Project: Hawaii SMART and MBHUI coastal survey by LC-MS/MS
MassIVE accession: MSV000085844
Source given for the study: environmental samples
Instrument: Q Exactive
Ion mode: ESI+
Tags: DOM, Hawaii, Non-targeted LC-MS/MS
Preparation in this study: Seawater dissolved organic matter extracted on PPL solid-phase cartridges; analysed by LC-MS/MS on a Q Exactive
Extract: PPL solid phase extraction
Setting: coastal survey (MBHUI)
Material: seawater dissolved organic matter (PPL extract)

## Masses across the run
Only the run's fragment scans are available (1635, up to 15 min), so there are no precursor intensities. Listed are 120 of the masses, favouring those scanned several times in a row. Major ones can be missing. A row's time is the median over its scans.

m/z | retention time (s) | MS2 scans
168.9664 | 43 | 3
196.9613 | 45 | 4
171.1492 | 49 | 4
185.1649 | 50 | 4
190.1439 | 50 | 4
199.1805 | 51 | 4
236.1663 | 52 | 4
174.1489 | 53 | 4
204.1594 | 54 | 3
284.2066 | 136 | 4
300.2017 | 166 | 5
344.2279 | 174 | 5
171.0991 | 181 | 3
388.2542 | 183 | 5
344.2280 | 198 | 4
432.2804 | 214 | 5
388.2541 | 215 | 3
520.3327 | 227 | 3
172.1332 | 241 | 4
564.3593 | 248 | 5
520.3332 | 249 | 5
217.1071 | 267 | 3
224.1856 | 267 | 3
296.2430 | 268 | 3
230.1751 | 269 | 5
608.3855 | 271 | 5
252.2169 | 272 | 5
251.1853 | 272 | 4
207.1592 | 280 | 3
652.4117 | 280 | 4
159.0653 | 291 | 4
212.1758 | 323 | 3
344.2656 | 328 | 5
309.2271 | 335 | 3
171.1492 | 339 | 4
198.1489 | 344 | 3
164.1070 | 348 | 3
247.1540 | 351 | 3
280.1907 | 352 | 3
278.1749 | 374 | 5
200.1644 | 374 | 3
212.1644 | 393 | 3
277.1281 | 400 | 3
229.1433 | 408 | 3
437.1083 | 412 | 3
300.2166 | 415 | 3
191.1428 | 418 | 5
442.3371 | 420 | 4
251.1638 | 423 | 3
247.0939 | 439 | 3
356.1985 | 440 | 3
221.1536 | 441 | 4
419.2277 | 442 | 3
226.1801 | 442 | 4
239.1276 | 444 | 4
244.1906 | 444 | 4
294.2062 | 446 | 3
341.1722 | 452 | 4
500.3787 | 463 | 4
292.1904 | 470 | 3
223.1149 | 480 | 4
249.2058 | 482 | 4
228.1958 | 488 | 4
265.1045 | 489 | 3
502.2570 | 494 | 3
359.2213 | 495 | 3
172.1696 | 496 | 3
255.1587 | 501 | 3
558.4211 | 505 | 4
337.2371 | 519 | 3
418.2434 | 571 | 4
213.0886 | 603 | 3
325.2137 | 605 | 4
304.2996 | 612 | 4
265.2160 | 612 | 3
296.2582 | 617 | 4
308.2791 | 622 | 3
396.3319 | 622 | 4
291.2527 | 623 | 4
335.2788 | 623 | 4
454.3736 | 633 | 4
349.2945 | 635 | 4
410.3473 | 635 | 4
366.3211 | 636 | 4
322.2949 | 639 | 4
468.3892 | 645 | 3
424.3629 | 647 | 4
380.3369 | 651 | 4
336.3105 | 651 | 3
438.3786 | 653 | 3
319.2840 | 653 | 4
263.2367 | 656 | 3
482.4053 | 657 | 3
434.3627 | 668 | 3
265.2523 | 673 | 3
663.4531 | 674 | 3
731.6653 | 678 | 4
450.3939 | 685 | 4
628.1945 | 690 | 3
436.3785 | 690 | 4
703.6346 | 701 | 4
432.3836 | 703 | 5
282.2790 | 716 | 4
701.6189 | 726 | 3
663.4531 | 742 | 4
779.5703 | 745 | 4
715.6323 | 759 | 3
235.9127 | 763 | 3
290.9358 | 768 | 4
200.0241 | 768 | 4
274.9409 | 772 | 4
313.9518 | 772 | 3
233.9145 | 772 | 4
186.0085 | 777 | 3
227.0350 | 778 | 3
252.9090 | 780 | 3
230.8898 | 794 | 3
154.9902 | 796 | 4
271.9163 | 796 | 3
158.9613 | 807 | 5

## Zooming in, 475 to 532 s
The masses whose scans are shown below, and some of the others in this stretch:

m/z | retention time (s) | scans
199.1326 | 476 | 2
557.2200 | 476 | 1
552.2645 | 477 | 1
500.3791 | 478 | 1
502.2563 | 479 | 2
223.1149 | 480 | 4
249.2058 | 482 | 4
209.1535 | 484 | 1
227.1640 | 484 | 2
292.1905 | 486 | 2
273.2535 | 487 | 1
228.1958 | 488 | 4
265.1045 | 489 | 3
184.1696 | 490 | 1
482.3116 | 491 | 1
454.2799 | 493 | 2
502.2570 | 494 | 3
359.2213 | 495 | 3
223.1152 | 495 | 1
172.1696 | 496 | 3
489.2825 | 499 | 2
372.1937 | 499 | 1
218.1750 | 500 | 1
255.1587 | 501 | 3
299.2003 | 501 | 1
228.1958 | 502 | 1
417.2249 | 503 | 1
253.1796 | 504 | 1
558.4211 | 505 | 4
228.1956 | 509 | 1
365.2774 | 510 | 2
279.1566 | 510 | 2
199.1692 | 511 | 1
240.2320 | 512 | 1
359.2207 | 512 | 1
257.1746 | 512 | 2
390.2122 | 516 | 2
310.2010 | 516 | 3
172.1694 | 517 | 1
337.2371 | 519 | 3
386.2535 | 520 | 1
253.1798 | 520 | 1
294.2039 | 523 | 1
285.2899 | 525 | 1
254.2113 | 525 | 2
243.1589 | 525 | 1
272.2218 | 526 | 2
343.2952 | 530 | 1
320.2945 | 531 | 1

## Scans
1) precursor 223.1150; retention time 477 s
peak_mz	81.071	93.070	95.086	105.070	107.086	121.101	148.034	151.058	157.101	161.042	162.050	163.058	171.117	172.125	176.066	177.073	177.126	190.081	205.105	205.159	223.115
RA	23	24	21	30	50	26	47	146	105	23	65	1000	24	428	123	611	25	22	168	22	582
Composition C13H19OS+; not identified further.
Fragment ions:
107.086 = C8H11+
151.058 = C9H11S+ (loss of C4H8O)
157.101 = C12H13+
163.058 = C10H11S+ (loss of C3H8O)
172.125 = C13H16+•
176.066 = C11H12S+•
177.073 = C11H13S+ (loss of C2H6O)
205.105 = C13H17S+ (loss of H2O)
223.115 = C13H19OS+ (precursor)

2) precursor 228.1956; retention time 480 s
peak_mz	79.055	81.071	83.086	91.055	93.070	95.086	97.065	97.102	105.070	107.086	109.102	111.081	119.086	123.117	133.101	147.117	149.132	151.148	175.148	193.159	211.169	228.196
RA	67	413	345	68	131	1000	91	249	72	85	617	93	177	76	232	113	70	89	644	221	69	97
Composition C13H26NO2+; not identified further.
Fragment ions:
79.055 = C6H7+
81.071 = C6H9+
83.086 = C6H11+
91.055 = C7H7+
93.070 = C7H9+
95.086 = C7H11+
97.065 = C6H9O+
97.102 = C7H13+
105.070 = C8H9+
107.086 = C8H11+
109.102 = C8H13+
111.081 = C7H11O+
119.086 = C9H11+
123.117 = C9H15+
133.101 = C10H13+
147.117 = C11H15+
149.132 = C11H17+
151.148 = C11H19+ (loss of C2H7NO2)
175.148 = C13H19+ (loss of 2 H2O + NH3)
193.159 = C13H21O+ (loss of H2O + NH3)
211.169 = C13H23O2+ (loss of NH3)
228.196 = C13H26NO2+ (precursor)

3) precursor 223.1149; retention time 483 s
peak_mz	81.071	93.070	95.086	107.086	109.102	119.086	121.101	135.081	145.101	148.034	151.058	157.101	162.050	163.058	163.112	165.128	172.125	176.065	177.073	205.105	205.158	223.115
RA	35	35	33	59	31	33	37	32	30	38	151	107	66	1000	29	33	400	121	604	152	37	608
C13H19OS+; most likely C13H18OS as [M+H]+. No structure assigned.
Fragment ions:
107.086 = C8H11+
151.058 = C9H11S+ (loss of C4H8O)
157.101 = C12H13+
163.058 = C10H11S+ (loss of C3H8O)
172.125 = C13H16+•
176.065 = C11H12S+•
177.073 = C11H13S+ (loss of C2H6O)
205.105 = C13H17S+ (loss of H2O)
223.115 = C13H19OS+ (precursor)

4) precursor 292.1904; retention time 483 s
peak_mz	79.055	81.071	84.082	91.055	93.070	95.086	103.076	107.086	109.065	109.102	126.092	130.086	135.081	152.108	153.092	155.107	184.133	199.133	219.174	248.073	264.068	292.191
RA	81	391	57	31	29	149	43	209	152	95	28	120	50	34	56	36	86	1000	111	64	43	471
Composition C17H26NO3+; not identified further.
Fragment ions:
79.055 = C6H7+
81.071 = C6H9+
84.082 = C5H10N+
95.086 = C7H11+
103.076 = C5H11O2+
107.086 = C8H11+
109.065 = C7H9O+
109.102 = C8H13+
130.086 = C6H12NO2+
135.081 = C9H11O+
153.092 = C9H13O2+
184.133 = C10H18NO2+
199.133 = C11H19O3+ (loss of C6H7N)
219.174 = C15H23O+ (loss of C2H3NO2)
292.191 = C17H26NO3+ (precursor)

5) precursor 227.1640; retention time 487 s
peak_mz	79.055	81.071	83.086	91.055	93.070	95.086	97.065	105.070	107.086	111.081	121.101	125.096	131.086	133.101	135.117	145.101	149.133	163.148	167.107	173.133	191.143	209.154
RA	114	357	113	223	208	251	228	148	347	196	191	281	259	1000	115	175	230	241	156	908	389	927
Composition C13H23O3+; not identified further.
Fragment ions:
79.055 = C6H7+
81.071 = C6H9+
83.086 = C6H11+
91.055 = C7H7+
93.070 = C7H9+
95.086 = C7H11+
97.065 = C6H9O+
105.070 = C8H9+
107.086 = C8H11+
111.081 = C7H11O+
121.101 = C9H13+
125.096 = C8H13O+
131.086 = C10H11+
133.101 = C10H13+
135.117 = C10H15+ (loss of C3H8O3)
145.101 = C11H13+
149.133 = C11H17+ (loss of C2H6O3)
163.148 = C12H19+ (loss of CH2O2 + H2O)
167.107 = C10H15O2+ (loss of C3H8O)
173.133 = C13H17+ (loss of 3 H2O)
191.143 = C13H19O+ (loss of 2 H2O)
209.154 = C13H21O2+ (loss of H2O)

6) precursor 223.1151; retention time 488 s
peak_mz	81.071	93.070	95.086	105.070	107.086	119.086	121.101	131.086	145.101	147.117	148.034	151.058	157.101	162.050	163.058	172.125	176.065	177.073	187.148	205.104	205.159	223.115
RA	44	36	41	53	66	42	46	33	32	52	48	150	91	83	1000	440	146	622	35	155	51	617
C13H19OS+; most likely C13H18OS as [M+H]+. No structure assigned.
Fragment ions:
81.071 = C6H9+
95.086 = C7H11+
105.070 = C8H9+
107.086 = C8H11+
119.086 = C9H11+
121.101 = C9H13+
147.117 = C11H15+ (loss of C2H4OS)
151.058 = C9H11S+ (loss of C4H8O)
157.101 = C12H13+
163.058 = C10H11S+ (loss of C3H8O)
172.125 = C13H16+•
176.065 = C11H12S+•
177.073 = C11H13S+ (loss of C2H6O)
205.104 = C13H17S+ (loss of H2O)
223.115 = C13H19OS+ (precursor)

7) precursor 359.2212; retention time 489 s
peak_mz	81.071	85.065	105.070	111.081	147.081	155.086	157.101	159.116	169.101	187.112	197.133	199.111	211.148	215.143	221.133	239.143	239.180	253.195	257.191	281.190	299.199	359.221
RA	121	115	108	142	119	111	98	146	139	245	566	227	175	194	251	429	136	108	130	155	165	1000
Composition C22H31O4+; not identified further.
Fragment ions:
81.071 = C6H9+
85.065 = C5H9O+
105.070 = C8H9+
111.081 = C7H11O+
147.081 = C10H11O+
155.086 = C12H11+
157.101 = C12H13+
159.116 = C12H15+
169.101 = C13H13+
187.112 = C13H15O+
197.133 = C15H17+
199.111 = C14H15O+
211.148 = C16H19+
215.143 = C15H19O+
239.143 = C17H19O+
239.180 = C18H23+
253.195 = C19H25+
257.191 = C18H25O+
281.190 = C20H25O+ (loss of C2H6O3)
359.221 = C22H31O4+ (precursor)

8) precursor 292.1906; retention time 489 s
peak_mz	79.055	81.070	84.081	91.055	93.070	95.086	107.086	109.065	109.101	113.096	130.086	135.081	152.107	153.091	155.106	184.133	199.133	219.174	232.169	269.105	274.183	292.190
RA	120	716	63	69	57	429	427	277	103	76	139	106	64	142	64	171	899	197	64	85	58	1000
Composition C17H26NO3+; not identified further.
Fragment ions:
79.055 = C6H7+
81.070 = C6H9+
84.081 = C5H10N+
91.055 = C7H7+
93.070 = C7H9+
95.086 = C7H11+
107.086 = C8H11+
109.065 = C7H9O+
109.101 = C8H13+
113.096 = C7H13O+
130.086 = C6H12NO2+
135.081 = C9H11O+
152.107 = C9H14NO+
153.091 = C9H13O2+
155.106 = C9H15O2+
184.133 = C10H18NO2+
199.133 = C11H19O3+ (loss of C6H7N)
292.190 = C17H26NO3+ (precursor)

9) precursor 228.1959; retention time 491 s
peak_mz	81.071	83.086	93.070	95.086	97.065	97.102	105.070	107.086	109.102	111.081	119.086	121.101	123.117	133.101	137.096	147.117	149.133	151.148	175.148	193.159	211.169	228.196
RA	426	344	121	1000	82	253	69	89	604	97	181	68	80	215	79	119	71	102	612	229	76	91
Composition C13H26NO2+; not identified further.
Fragment ions:
81.071 = C6H9+
83.086 = C6H11+
93.070 = C7H9+
95.086 = C7H11+
97.065 = C6H9O+
97.102 = C7H13+
105.070 = C8H9+
107.086 = C8H11+
109.102 = C8H13+
111.081 = C7H11O+
119.086 = C9H11+
121.101 = C9H13+
123.117 = C9H15+
133.101 = C10H13+
147.117 = C11H15+
149.133 = C11H17+
151.148 = C11H19+ (loss of C2H7NO2)
175.148 = C13H19+ (loss of 2 H2O + NH3)
193.159 = C13H21O+ (loss of H2O + NH3)
211.169 = C13H23O2+ (loss of NH3)
228.196 = C13H26NO2+ (precursor)

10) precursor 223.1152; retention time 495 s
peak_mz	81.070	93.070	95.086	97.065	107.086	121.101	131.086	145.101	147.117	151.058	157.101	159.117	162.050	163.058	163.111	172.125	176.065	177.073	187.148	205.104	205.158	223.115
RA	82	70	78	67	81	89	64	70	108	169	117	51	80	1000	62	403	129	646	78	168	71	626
Composition C13H19OS+; not identified further.
Fragment ions:
81.070 = C6H9+
93.070 = C7H9+
95.086 = C7H11+
97.065 = C6H9O+
107.086 = C8H11+
121.101 = C9H13+
131.086 = C10H11+ (loss of C3H8OS)
145.101 = C11H13+ (loss of C2H6OS)
147.117 = C11H15+ (loss of C2H4OS)
151.058 = C9H11S+ (loss of C4H8O)
157.101 = C12H13+
159.117 = C12H15+ (loss of CH4OS)
163.058 = C10H11S+ (loss of C3H8O)
163.111 = C11H15O+ (loss of C2H4S)
172.125 = C13H16+•
176.065 = C11H12S+•
177.073 = C11H13S+ (loss of C2H6O)
205.104 = C13H17S+ (loss of H2O)
223.115 = C13H19OS+ (precursor)

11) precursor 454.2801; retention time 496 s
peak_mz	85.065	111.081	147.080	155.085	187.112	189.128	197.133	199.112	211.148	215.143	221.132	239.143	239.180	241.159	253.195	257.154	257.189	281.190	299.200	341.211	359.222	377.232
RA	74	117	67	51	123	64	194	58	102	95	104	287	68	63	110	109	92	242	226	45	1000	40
C24H40NO7+; most likely C24H36O7 as [M+NH4]+. No structure assigned.
Fragment ions:
85.065 = C5H9O+
111.081 = C7H11O+
147.080 = C10H11O+
155.085 = C12H11+
187.112 = C13H15O+
189.128 = C13H17O+
197.133 = C15H17+
199.112 = C14H15O+
211.148 = C16H19+
215.143 = C15H19O+
221.132 = C17H17+
239.143 = C17H19O+
239.180 = C18H23+
241.159 = C17H21O+
341.211 = C22H29O3+
359.222 = C22H31O4+
377.232 = C22H33O5+ (loss of C2H7NO2)

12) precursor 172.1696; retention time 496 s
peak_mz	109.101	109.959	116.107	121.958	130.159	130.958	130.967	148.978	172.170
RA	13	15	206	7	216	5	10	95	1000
C10H22NO+; most likely C10H21NO as [M+H]+. No structure assigned.
Fragment ions:
109.101 = C8H13+
116.107 = C6H14NO+ (loss of C4H8)
130.159 = C8H20N+ (loss of C2H2O)
172.170 = C10H22NO+ (precursor)
Structure candidates for C10H21NO [M+H]+, most likely first:
N,N-Dibutylacetamide, CCCCN(CCCC)C(C)=O: 17%
not listed: 83%

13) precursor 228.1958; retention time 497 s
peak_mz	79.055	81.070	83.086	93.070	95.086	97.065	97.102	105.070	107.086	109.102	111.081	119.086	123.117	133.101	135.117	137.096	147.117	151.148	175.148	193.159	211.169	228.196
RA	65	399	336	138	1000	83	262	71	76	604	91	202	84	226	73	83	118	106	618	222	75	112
Composition C13H26NO2+; not identified further.
Fragment ions:
79.055 = C6H7+
81.070 = C6H9+
83.086 = C6H11+
93.070 = C7H9+
95.086 = C7H11+
97.065 = C6H9O+
97.102 = C7H13+
105.070 = C8H9+
107.086 = C8H11+
109.102 = C8H13+
111.081 = C7H11O+
119.086 = C9H11+
123.117 = C9H15+
133.101 = C10H13+
135.117 = C10H15+
147.117 = C11H15+
151.148 = C11H19+ (loss of C2H7NO2)
175.148 = C13H19+ (loss of 2 H2O + NH3)
193.159 = C13H21O+ (loss of H2O + NH3)
211.169 = C13H23O2+ (loss of NH3)
228.196 = C13H26NO2+ (precursor)

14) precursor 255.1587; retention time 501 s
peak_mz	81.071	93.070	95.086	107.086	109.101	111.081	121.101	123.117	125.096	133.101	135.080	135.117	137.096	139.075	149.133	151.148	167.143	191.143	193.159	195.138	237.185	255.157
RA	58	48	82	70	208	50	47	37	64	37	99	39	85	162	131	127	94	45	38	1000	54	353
Composition C14H23O4+; not identified further.
Fragment ions:
81.071 = C6H9+
93.070 = C7H9+
95.086 = C7H11+
107.086 = C8H11+
109.101 = C8H13+
111.081 = C7H11O+
121.101 = C9H13+
125.096 = C8H13O+
135.080 = C9H11O+
137.096 = C9H13O+
139.075 = C8H11O2+
149.133 = C11H17+
151.148 = C11H19+
167.143 = C11H19O+ (loss of C3H4O3)
191.143 = C13H19O+ (loss of CH2O2 + H2O)
195.138 = C12H19O2+ (loss of C2H4O2)
255.157 = C14H23O4+ (precursor)

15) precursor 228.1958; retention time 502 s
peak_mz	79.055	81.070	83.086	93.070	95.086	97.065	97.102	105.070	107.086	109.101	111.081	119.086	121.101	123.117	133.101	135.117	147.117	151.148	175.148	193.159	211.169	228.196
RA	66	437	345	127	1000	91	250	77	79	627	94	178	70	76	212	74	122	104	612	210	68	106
Composition C13H26NO2+; not identified further. Likely class: Fatty Acyls.
Fragment ions:
79.055 = C6H7+
81.070 = C6H9+
83.086 = C6H11+
93.070 = C7H9+
95.086 = C7H11+
97.065 = C6H9O+
97.102 = C7H13+
105.070 = C8H9+
107.086 = C8H11+
109.101 = C8H13+
111.081 = C7H11O+
119.086 = C9H11+
121.101 = C9H13+
123.117 = C9H15+
133.101 = C10H13+
135.117 = C10H15+
147.117 = C11H15+
151.148 = C11H19+ (loss of C2H7NO2)
175.148 = C13H19+ (loss of 2 H2O + NH3)
193.159 = C13H21O+ (loss of H2O + NH3)
211.169 = C13H23O2+ (loss of NH3)
228.196 = C13H26NO2+ (precursor)

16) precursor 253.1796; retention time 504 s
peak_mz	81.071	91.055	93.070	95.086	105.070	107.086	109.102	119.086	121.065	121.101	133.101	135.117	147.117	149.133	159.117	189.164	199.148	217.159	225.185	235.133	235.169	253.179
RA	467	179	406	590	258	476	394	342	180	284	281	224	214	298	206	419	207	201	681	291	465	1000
Composition C15H25O3+; not identified further.
Fragment ions:
81.071 = C6H9+
91.055 = C7H7+
93.070 = C7H9+
95.086 = C7H11+
105.070 = C8H9+
107.086 = C8H11+
109.102 = C8H13+
119.086 = C9H11+
121.065 = C8H9O+
121.101 = C9H13+
133.101 = C10H13+
135.117 = C10H15+
147.117 = C11H15+
149.133 = C11H17+
159.117 = C12H15+
189.164 = C14H21+ (loss of CH2O2 + H2O)
199.148 = C15H19+ (loss of 3 H2O)
217.159 = C15H21O+ (loss of 2 H2O)
225.185 = C14H25O2+ (loss of CO)
235.169 = C15H23O2+ (loss of H2O)
253.179 = C15H25O3+ (precursor)

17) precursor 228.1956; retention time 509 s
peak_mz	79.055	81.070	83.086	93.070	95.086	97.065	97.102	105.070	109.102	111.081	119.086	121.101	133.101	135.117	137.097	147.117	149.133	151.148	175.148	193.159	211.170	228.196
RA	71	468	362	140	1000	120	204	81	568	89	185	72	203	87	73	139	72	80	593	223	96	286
Composition C13H26NO2+; not identified further.
Fragment ions:
79.055 = C6H7+
81.070 = C6H9+
83.086 = C6H11+
93.070 = C7H9+
95.086 = C7H11+
97.065 = C6H9O+
97.102 = C7H13+
105.070 = C8H9+
109.102 = C8H13+
111.081 = C7H11O+
119.086 = C9H11+
121.101 = C9H13+
133.101 = C10H13+
135.117 = C10H15+
147.117 = C11H15+
149.133 = C11H17+
151.148 = C11H19+ (loss of C2H7NO2)
175.148 = C13H19+ (loss of 2 H2O + NH3)
193.159 = C13H21O+ (loss of H2O + NH3)
211.170 = C13H23O2+ (loss of NH3)
228.196 = C13H26NO2+ (precursor)

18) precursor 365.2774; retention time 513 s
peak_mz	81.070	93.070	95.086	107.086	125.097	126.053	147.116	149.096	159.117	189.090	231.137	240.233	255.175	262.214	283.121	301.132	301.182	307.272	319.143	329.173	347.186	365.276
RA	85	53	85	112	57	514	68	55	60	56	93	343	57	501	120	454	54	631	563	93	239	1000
[M+Na]+ of C19H38N2O3: Lauramidopropyl betaine, CCCCCCCCCCCC(=O)NCCC[N+](C)(C)CC(=O)[O-], or an isomer much like it.
Fragment ions:
81.070 = C6H9+
93.070 = C7H9+
95.086 = C7H11+
107.086 = C8H11+
125.097 = C8H13O+
126.053 = C4H9NNaO2+
147.116 = C11H15+
149.096 = C10H13O+
159.117 = C12H15+
240.233 = C15H30NO+
262.214 = C15H29NNaO+
307.272 = C17H36N2NaO+ (loss of C2H2O2)
365.276 = C19H38N2NaO3+ (precursor)

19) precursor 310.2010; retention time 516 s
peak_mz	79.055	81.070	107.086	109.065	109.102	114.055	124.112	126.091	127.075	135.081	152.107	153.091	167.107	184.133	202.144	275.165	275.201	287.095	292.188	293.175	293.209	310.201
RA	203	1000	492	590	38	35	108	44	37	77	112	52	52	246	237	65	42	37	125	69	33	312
Composition C17H28NO4+; not identified further.
Fragment ions:
79.055 = C6H7+
81.070 = C6H9+
107.086 = C8H11+
109.065 = C7H9O+
124.112 = C8H14N+
126.091 = C7H12NO+
135.081 = C9H11O+
152.107 = C9H14NO+
153.091 = C9H13O2+
167.107 = C10H15O2+
184.133 = C10H18NO2+
202.144 = C10H20NO3+
275.165 = C17H23O3+ (loss of H2O + NH3)
293.175 = C17H25O4+ (loss of NH3)
310.201 = C17H28NO4+ (precursor)

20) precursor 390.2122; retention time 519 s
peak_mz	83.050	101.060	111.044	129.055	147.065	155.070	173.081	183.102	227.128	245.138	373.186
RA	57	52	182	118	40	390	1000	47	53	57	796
C18H32NO8+; most likely C18H28O8 as [M+NH4]+. No structure assigned.
Fragment ions:
83.050 = C5H7O+
101.060 = C5H9O2+
111.044 = C6H7O2+
129.055 = C6H9O3+
147.065 = C6H11O4+
155.070 = C8H11O3+
173.081 = C8H13O4+
183.102 = C10H15O3+
227.128 = C12H19O4+
245.138 = C12H21O5+
373.186 = C18H29O8+ (loss of NH3)
Structure candidates for C18H28O8 [M+NH4]+, most likely first:
O=C1CCCCC(=O)OCCOC(=O)CCCCC(=O)OCCCCO1 (in silico): 11%
not listed: 89%

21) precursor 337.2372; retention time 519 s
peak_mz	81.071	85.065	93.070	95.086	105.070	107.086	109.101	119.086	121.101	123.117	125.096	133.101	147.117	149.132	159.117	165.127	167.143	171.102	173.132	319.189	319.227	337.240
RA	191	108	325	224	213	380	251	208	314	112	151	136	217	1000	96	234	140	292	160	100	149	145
Composition C20H33O4+; not identified further.
Fragment ions:
81.071 = C6H9+
85.065 = C5H9O+
93.070 = C7H9+
95.086 = C7H11+
105.070 = C8H9+
107.086 = C8H11+
109.101 = C8H13+
119.086 = C9H11+
121.101 = C9H13+
123.117 = C9H15+
125.096 = C8H13O+
133.101 = C10H13+
147.117 = C11H15+
149.132 = C11H17+
159.117 = C12H15+
165.127 = C11H17O+
167.143 = C11H19O+
171.102 = C9H15O3+
173.132 = C13H17+
319.227 = C20H31O3+ (loss of H2O)
337.240 = C20H33O4+ (precursor)

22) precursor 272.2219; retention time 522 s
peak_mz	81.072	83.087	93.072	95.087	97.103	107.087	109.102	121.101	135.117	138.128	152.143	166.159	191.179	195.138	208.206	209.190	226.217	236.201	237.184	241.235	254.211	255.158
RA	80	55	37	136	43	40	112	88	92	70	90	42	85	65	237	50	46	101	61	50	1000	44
C15H30NO3+; most likely C15H29NO3 as [M+H]+. No structure assigned.
Fragment ions:
109.102 = C8H13+
121.101 = C9H13+
135.117 = C10H15+
138.128 = C9H16N+
152.143 = C10H18N+
166.159 = C11H20N+
191.179 = C14H23+
195.138 = C12H19O2+
208.206 = C14H26N+ (loss of CH2O2 + H2O)
209.190 = C14H25O+ (loss of CH5NO2)
226.217 = C14H28NO+ (loss of CH2O2)
236.201 = C15H26NO+ (loss of 2 H2O)
254.211 = C15H28NO2+ (loss of H2O)
Structure candidates for C15H29NO3 [M+H]+, most likely first:
15-amino-15-oxopentadecanoic acid, NC(=O)CCCCCCCCCCCCCC(=O)O (in silico): 16%
not listed: 84%

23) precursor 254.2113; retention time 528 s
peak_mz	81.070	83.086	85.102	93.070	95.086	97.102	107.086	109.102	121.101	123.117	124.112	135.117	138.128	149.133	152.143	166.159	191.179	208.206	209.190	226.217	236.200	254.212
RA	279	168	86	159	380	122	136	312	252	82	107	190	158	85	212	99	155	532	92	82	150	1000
Elutes with scan 22, and together they fit one molecule, C15H29NO3, as [M+H]+ there and [M+H-H2O]+ here. So this ion is probably C15H28NO2+.
Fragment ions:
81.070 = C6H9+
83.086 = C6H11+
85.102 = C6H13+
93.070 = C7H9+
95.086 = C7H11+
97.102 = C7H13+
107.086 = C8H11+
109.102 = C8H13+
121.101 = C9H13+
123.117 = C9H15+
124.112 = C8H14N+
135.117 = C10H15+
138.128 = C9H16N+
149.133 = C11H17+
152.143 = C10H18N+
166.159 = C11H20N+ (loss of C4H8O2)
191.179 = C14H23+ (loss of CH5NO2)
208.206 = C14H26N+ (loss of CH2O2)
209.190 = C14H25O+ (loss of CH3NO)
226.217 = C14H28NO+ (loss of CO)
254.212 = C15H28NO2+ (precursor)

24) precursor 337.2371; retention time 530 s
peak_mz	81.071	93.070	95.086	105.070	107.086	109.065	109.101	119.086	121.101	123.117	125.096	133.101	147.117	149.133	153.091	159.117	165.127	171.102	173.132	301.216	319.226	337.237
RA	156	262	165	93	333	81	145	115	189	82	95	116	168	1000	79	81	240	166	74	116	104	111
Composition C20H33O4+; not identified further.
Fragment ions:
81.071 = C6H9+
93.070 = C7H9+
95.086 = C7H11+
105.070 = C8H9+
107.086 = C8H11+
109.065 = C7H9O+
109.101 = C8H13+
119.086 = C9H11+
121.101 = C9H13+
123.117 = C9H15+
125.096 = C8H13O+
133.101 = C10H13+
147.117 = C11H15+
149.133 = C11H17+
153.091 = C9H13O2+
159.117 = C12H15+
165.127 = C11H17O+
171.102 = C9H15O3+
173.132 = C13H17+
301.216 = C20H29O2+ (loss of 2 H2O)
319.226 = C20H31O3+ (loss of H2O)
337.237 = C20H33O4+ (precursor)

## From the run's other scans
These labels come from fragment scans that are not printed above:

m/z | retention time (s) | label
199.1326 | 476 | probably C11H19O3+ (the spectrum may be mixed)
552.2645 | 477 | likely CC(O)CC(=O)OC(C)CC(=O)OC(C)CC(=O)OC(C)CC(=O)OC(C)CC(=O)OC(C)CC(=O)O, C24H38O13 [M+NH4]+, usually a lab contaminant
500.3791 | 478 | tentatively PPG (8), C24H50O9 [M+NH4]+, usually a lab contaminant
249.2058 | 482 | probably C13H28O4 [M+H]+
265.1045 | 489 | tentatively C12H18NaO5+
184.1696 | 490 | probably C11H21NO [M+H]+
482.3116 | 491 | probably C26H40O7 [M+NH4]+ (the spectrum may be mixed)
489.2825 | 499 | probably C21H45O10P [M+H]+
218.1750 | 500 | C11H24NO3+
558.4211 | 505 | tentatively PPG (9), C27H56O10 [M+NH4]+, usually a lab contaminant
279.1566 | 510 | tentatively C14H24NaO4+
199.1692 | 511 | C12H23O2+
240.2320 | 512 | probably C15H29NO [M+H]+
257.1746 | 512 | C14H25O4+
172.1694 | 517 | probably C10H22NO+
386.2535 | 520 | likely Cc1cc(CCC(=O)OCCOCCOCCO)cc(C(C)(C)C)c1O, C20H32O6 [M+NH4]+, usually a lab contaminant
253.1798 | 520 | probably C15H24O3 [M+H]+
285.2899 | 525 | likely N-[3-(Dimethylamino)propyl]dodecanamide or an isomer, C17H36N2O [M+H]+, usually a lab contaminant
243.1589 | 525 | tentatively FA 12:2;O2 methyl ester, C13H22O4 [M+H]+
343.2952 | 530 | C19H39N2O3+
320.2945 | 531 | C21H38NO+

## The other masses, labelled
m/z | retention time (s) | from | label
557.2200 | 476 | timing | probably [M+Na]+ of the molecule that gives 552.2645 (C24H38O13), usually a lab contaminant
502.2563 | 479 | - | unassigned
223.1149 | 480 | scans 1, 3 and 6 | probably C13H18OS [M+H]+
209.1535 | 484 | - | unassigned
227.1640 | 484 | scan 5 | C13H23O3+
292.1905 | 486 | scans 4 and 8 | C17H26NO3+
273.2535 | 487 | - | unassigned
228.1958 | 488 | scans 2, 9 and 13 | C13H26NO2+
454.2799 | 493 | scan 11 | probably C24H36O7 [M+NH4]+
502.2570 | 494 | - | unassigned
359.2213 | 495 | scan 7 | C22H31O4+
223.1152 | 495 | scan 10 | C13H19OS+
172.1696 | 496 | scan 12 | probably C10H21NO [M+H]+
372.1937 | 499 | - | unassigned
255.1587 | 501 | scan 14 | C14H23O4+
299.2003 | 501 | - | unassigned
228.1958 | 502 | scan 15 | C13H26NO2+
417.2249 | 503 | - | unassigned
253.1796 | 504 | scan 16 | C15H25O3+
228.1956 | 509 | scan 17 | C13H26NO2+
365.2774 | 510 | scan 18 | Lauramidopropyl betaine or an isomer, C19H38N2O3 [M+Na]+, usually a lab contaminant
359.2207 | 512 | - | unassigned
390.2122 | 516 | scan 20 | probably C18H28O8 [M+NH4]+
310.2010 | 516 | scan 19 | C17H28NO4+
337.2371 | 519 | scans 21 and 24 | C20H33O4+
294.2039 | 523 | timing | probably [M+Na]+ of the molecule that gives 272.2218 (C15H29NO3)
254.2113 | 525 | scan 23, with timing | probably [M+H-H2O]+ of the molecule that gives 272.2218 (C15H29NO3)
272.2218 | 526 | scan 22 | probably C15H29NO3 [M+H]+

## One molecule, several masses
- At 477 s, 2 masses probably come from one molecule, likely CC(O)CC(=O)OC(C)CC(=O)OC(C)CC(=O)OC(C)CC(=O)OC(C)CC(=O)OC(C)CC(=O)O (C24H38O13), usually a lab contaminant: 552.2645 [M+NH4]+ and 557.2200 [M+Na]+.
- At 526 s, 3 masses probably come from one molecule, C15H29NO3: 272.2218 [M+H]+, 294.2039 [M+Na]+ and 254.2113 [M+H-H2O]+.